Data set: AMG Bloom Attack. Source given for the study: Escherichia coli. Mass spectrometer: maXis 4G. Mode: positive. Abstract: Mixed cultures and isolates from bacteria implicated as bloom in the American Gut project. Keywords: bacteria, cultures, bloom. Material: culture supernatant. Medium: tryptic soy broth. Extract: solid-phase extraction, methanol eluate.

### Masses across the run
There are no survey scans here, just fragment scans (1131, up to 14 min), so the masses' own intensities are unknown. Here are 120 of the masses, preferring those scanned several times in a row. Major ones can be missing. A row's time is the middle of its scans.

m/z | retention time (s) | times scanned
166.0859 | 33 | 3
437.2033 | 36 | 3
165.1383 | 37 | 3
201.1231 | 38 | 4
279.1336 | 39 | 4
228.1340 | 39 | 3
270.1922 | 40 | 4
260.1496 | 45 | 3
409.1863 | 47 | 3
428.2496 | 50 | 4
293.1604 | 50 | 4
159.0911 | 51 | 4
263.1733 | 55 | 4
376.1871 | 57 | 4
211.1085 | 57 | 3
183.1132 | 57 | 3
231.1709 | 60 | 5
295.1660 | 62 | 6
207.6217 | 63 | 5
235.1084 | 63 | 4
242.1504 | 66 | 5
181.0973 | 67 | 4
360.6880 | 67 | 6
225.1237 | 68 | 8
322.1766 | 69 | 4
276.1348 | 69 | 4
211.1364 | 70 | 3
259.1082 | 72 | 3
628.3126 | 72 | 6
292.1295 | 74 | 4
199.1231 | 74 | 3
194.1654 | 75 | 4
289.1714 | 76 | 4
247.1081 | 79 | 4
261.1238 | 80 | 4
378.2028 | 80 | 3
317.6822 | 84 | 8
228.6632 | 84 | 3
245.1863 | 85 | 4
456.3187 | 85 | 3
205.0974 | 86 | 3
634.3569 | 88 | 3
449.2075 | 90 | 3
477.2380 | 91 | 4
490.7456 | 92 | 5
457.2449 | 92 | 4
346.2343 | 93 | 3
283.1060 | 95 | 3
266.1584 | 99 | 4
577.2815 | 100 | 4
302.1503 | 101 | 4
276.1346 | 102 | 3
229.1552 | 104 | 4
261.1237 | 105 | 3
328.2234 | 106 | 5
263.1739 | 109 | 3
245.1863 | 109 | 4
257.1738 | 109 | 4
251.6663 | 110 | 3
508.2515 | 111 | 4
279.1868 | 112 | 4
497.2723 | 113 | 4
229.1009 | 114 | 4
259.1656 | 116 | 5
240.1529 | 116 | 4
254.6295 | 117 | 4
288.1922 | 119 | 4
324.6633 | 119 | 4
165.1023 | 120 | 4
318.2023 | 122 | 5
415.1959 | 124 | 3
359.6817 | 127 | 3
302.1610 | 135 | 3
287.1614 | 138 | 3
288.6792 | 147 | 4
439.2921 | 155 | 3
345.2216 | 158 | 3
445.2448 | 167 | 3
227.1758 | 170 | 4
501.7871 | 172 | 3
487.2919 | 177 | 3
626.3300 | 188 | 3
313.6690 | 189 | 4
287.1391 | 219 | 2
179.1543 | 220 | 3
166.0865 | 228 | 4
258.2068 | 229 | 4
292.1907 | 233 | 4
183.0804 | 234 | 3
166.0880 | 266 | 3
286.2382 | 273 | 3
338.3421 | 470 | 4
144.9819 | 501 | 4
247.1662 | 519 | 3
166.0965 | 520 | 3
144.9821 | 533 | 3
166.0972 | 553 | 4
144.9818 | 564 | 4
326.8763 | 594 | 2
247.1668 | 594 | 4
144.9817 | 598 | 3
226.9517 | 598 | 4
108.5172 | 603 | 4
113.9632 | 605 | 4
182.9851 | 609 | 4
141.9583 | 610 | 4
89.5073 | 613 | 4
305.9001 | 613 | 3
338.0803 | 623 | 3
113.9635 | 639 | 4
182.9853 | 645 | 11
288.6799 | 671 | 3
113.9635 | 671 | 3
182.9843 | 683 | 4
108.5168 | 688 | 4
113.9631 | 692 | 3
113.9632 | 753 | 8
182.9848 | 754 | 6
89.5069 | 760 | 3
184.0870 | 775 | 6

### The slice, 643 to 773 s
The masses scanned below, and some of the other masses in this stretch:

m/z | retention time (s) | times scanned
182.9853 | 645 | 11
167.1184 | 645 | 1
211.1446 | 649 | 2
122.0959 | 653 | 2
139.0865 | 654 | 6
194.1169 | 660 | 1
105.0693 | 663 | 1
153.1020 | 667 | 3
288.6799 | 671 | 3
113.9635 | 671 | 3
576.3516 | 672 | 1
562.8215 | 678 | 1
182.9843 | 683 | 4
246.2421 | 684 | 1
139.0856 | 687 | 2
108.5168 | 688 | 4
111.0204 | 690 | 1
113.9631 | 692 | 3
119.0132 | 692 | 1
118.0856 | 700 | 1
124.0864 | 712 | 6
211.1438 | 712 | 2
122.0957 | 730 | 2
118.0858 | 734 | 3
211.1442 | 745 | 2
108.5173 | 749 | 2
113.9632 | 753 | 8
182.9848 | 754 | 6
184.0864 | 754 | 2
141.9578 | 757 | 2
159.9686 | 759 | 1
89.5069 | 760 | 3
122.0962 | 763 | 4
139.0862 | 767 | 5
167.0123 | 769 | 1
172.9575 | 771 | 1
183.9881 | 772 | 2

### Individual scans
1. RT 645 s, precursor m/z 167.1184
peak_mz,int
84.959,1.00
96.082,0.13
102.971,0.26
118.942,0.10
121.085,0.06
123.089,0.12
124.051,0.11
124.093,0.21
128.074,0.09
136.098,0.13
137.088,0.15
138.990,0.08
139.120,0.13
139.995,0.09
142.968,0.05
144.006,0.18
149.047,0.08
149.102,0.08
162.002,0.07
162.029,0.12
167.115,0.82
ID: Low-mass fragments fit 96.082 C6H10N+.

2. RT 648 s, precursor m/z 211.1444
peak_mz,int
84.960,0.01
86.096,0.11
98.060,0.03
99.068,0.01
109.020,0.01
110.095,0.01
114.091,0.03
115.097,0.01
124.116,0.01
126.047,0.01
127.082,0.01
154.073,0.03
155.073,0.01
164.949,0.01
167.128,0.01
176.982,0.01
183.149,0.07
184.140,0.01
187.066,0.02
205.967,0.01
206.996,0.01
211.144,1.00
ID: [M+H]+ of C11H18N2O2; a weak lead is Cyclo(proline-leucine), CC(C)CC1NC(=O)C2CCCN2C1=O or something close to it. Class: Carboxylic acids and derivatives.
Structure candidates for C11H18N2O2 [M+H]+, most likely first:
  Cyclo(proline-leucine), CC(C)CC1NC(=O)C2CCCN2C1=O (34%)
  CCCCC1NC(=O)C2CCCN2C1=O (8%)
  other (58%)
Annotated peaks:
  86.096 C5H12N+
  98.060 C5H8NO+
  110.095 C7H12N+
  114.091 C6H12NO+ (loss of C5H7NO)
  183.149 C10H19N2O+ (loss of CO)
  211.144 C11H19N2O2+ precursor

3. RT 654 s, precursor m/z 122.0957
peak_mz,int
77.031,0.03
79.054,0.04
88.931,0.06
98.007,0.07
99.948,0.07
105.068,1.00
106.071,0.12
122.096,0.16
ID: Ion formula C8H12N+; adduct and structure open. Class: Benzene and substituted derivatives. This scan alone may not settle the call.
Annotated peaks:
  79.054 C6H7+ (loss of C2H5N)
  105.068 C8H9+ (loss of NH3)
  122.096 C8H12N+ precursor

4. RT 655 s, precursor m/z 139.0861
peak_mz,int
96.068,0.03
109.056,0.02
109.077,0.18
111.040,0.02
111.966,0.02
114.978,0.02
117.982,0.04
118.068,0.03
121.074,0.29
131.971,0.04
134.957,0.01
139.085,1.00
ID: C7H11N2O+; most likely C7H10N2O as [M+H]+. No structure assigned. This scan alone may not settle the call.
Structure candidates for C7H10N2O [M+H]+, most likely first:
  2-(3-methylpyrazin-2-yl)ethanol, Cc1nccnc1CCO (27%)
  2-(6-methylpyrazin-2-yl)ethanol, Cc1cncc(CCO)n1 (19%)
  2-(5-methylpyrazin-2-yl)ethanol, Cc1cnc(CCO)cn1 (4%)
  3-(2-methyl-1H-imidazol-5-yl)prop-2-en-1-ol, Cc1ncc(C=CCO)[nH]1 (3%)
  other (47%)
Annotated peaks:
  109.077 C6H9N2+ (loss of CH2O)
  121.074 C7H9N2+ (loss of H2O)
  139.085 C7H11N2O+ precursor

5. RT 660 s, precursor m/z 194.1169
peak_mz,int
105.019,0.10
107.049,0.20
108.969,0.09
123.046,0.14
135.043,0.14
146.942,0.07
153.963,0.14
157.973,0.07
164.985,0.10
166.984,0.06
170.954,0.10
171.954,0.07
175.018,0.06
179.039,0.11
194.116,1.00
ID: Ion formula C11H16NO2+; adduct and structure open. This scan alone may not settle the call.

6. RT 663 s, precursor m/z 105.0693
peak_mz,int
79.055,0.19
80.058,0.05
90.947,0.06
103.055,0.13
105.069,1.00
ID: Best ion formula, uncertain: C8H9+.

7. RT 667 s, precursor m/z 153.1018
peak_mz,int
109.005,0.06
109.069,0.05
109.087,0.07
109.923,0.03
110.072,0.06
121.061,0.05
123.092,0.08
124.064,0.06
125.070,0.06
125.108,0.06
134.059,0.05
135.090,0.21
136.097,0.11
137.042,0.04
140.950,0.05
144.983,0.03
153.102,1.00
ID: Best ion formula, uncertain: C8H13N2O+.
Annotated peaks:
  123.092 C7H11N2+ (loss of CH2O)
  125.070 C6H9N2O+ (loss of C2H4)
  125.108 C7H13N2+ (loss of CO)
  135.090 C8H11N2+ (loss of H2O)
  153.102 C8H13N2O+ precursor

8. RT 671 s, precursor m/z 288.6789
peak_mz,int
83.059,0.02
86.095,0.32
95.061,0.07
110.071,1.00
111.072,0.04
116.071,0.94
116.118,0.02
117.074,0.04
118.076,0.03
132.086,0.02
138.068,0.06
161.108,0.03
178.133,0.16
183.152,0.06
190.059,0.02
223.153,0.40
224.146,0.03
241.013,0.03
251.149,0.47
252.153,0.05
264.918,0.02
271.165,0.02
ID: Low-mass fragments fit 86.095 C5H12N+. Possible markers: 86.095 (leucine or isoleucine immonium).

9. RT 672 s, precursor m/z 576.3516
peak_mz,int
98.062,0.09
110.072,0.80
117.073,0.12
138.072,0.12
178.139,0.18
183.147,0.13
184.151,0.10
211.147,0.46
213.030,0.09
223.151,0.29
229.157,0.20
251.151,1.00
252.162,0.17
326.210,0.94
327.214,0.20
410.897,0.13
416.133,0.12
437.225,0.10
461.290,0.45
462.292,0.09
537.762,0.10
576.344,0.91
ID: Best ion formula, uncertain: C28H46N7O6+.
Structure candidates for C28H45N7O6 [M+H]+, most likely first:
  CC(C)CC(NC(=O)C1CCCN1C(=O)C(CC(C)C)NC(=O)C(N)Cc1cnc[nH]1)C(=O)N1CCCC1C(=O)O (19%)
  CCC(C)C(NC(=O)C1CCCN1C(=O)C(NC(=O)C(N)Cc1cnc[nH]1)C(C)CC)C(=O)N1CCCC1C(=O)O (in silico) (5%)
  CC(C)CC(N)C(=O)NC(Cc1cnc[nH]1)C(=O)N1CCCC1C(=O)NC(CC(C)C)C(=O)N1CCCC1C(=O)O (in silico) (3%)
  other (73%)
Annotated peaks:
  211.147 C16H19+
  229.157 C16H21O+
  576.344 C28H46N7O6+ precursor

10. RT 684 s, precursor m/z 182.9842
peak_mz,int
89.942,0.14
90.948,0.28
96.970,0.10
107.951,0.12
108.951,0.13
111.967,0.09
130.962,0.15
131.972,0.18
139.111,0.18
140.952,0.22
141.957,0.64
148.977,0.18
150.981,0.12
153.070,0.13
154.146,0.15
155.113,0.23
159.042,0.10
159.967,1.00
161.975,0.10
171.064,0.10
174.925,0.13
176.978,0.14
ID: Likely inorganic or metal-containing ion. This scan alone may not settle the call.

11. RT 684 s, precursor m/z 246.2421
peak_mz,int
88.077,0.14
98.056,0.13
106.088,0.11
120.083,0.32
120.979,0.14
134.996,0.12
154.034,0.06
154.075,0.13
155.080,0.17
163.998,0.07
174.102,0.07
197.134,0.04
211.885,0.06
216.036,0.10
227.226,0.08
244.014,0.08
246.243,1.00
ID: Best ion formula, uncertain: C14H32NO2+. This scan alone may not settle the call.

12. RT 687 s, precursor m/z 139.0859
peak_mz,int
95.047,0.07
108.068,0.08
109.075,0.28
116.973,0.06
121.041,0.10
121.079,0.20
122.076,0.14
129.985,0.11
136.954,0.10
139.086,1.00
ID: Ion formula C7H11N2O+; adduct and structure open. This scan alone may not settle the call.

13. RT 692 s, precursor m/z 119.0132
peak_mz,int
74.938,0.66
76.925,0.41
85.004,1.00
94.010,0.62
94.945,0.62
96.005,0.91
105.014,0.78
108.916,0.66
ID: Likely inorganic or metal-containing ion. This scan alone may not settle the call.

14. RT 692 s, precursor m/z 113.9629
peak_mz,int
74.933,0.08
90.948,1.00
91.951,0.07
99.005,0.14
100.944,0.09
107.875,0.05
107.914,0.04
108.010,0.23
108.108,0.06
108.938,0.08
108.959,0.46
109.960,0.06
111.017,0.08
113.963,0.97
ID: Reads as iron adduct ion (FeC2H4NO+). This scan alone may not settle the call.

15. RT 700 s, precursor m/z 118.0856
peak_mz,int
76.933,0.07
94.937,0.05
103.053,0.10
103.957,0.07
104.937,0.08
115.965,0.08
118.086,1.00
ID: Best ion formula, uncertain: C5H12NO2+. This scan alone may not settle the call.

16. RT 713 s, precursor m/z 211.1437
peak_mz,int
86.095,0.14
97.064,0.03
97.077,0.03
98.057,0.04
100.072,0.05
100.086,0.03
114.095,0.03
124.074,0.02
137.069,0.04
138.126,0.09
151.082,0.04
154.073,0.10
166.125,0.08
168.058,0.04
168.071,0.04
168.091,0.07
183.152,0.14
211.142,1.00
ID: Best ion formula, uncertain: C11H19N2O2+.

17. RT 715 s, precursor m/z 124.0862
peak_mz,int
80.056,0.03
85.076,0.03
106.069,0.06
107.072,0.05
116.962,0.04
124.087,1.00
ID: Ion formula C6H10N3+; adduct and structure open. This scan alone may not settle the call.

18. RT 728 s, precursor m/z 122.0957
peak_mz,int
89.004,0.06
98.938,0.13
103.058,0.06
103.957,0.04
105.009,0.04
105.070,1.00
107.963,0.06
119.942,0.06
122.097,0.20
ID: Best ion formula, uncertain: C8H12N+.
Annotated peaks:
  105.070 C8H9+ (loss of NH3)
  122.097 C8H12N+ precursor

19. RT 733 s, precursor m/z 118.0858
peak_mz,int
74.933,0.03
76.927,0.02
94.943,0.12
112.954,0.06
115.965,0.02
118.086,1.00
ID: Ion formula C5H12NO2+; adduct and structure open. This scan alone may not settle the call.

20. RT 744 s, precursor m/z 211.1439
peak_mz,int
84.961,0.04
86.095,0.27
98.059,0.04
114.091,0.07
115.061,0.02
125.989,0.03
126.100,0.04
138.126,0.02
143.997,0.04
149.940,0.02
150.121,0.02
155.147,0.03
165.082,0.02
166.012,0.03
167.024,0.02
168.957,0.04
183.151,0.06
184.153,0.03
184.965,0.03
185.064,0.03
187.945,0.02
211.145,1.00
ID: C11H19N2O2+; most likely C11H18N2O2 as [M+H]+. No structure assigned.
Annotated peaks:
  86.095 C5H12N+
  98.059 C5H8NO+
  114.091 C6H12NO+ (loss of C5H7NO)
  138.126 C9H16N+ (loss of C2H3NO2)
  211.145 C11H19N2O2+ precursor

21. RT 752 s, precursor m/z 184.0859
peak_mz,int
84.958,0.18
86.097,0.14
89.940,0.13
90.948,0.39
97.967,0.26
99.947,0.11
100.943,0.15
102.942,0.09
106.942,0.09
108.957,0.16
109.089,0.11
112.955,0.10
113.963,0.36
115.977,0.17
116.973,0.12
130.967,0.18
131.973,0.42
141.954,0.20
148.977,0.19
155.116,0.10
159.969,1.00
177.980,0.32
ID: Likely inorganic or metal-containing ion.

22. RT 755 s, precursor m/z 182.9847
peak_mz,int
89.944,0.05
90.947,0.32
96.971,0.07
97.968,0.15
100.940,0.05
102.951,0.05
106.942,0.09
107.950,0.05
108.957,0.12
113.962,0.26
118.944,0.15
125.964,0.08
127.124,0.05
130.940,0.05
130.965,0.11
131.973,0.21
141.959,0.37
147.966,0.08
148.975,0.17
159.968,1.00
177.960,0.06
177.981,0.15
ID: Likely inorganic or metal-containing ion.

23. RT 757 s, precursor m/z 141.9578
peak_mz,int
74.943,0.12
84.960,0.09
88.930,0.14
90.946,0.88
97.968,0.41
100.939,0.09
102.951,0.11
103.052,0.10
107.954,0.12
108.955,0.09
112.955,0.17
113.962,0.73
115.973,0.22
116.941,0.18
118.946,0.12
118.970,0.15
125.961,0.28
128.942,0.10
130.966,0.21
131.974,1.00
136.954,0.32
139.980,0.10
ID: Likely inorganic or metal-containing ion.

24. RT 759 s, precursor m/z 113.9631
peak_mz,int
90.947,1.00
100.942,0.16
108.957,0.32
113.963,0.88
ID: Likely inorganic or metal-containing ion.

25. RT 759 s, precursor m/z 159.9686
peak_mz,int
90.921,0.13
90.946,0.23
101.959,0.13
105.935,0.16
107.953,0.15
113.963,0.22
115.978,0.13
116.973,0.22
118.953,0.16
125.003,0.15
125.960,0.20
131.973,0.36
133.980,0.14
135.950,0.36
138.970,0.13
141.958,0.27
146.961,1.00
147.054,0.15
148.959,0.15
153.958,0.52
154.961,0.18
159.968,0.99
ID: Likely inorganic or metal-containing ion. This scan alone may not settle the call.

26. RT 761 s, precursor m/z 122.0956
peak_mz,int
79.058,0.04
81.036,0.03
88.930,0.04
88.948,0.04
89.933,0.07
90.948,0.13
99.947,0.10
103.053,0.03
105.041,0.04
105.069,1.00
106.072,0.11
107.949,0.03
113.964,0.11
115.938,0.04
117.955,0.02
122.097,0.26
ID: Ion formula C8H12N+; adduct and structure open. This scan alone may not settle the call.
Annotated peaks:
  105.069 C8H9+ (loss of NH3)
  122.097 C8H12N+ precursor

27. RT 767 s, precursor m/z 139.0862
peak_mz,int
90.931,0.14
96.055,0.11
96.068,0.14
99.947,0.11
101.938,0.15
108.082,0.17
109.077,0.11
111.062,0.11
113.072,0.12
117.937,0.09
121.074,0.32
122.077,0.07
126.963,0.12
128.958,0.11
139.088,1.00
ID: Neutral losses: H2O to 121.074. Low-mass fragments fit 113.072 C5H9N2O+, 109.077 C6H9N2+.

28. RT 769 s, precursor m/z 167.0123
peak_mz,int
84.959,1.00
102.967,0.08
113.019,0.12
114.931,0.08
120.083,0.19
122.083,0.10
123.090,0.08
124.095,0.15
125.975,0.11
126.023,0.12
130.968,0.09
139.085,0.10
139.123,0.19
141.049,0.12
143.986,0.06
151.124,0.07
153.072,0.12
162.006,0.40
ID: Likely inorganic or metal-containing ion. This scan alone may not settle the call.

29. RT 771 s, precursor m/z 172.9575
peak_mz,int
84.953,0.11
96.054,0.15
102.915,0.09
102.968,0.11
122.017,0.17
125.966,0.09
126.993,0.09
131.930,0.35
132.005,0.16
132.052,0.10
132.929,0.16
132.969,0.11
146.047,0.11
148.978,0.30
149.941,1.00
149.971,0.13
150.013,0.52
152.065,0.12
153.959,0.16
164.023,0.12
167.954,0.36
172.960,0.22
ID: Likely inorganic or metal-containing ion. This scan alone may not settle the call.

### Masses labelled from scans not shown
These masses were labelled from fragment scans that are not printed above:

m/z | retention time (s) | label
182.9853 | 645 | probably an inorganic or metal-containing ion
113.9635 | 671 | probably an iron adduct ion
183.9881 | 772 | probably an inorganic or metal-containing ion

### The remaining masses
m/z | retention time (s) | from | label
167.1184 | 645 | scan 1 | no label
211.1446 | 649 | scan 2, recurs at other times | tentatively Cyclo(proline-leucine) or an isomer, C11H18N2O2 [M+H]+ (perhaps background, or a peak's tail)
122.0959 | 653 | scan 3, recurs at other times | probably C8H12N+ (perhaps background, or a peak's tail)
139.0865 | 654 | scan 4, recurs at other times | probably C7H10N2O [M+H]+ (perhaps background, or a peak's tail)
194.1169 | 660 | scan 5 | probably C11H16NO2+
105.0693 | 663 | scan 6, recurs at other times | tentatively C8H9+ (perhaps background, or a peak's tail)
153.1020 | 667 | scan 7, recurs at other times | tentatively C8H13N2O+ (perhaps background, or a peak's tail)
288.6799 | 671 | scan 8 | no label
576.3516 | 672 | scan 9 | tentatively C28H46N7O6+
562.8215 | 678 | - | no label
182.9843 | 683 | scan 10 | probably an inorganic or metal-containing ion
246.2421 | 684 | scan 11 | tentatively C14H32NO2+
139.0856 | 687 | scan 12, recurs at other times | probably C7H11N2O+ (perhaps background, or a peak's tail)
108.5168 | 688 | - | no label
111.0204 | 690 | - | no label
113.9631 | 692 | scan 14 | probably an iron adduct ion
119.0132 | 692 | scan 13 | probably an inorganic or metal-containing ion
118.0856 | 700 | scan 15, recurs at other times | tentatively C5H12NO2+ (perhaps background, or a peak's tail)
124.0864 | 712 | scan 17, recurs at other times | probably C6H10N3+ (perhaps background, or a peak's tail)
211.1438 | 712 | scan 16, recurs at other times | tentatively C11H19N2O2+ (perhaps background, or a peak's tail)
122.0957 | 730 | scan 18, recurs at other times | tentatively C8H12N+ (perhaps background, or a peak's tail)
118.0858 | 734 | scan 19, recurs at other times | probably C5H12NO2+ (perhaps background, or a peak's tail)
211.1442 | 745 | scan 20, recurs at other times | probably C11H18N2O2 [M+H]+ (perhaps background, or a peak's tail)
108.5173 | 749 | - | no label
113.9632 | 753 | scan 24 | probably an inorganic or metal-containing ion
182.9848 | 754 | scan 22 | probably an inorganic or metal-containing ion
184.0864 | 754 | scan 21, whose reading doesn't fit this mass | no label
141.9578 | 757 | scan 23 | probably an inorganic or metal-containing ion
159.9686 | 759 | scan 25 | probably an inorganic or metal-containing ion
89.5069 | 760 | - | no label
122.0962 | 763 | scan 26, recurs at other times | probably C8H12N+ (perhaps background, or a peak's tail)
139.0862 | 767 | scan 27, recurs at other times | no label (perhaps background, or a peak's tail)
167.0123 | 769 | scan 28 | probably an inorganic or metal-containing ion
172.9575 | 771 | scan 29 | probably an inorganic or metal-containing ion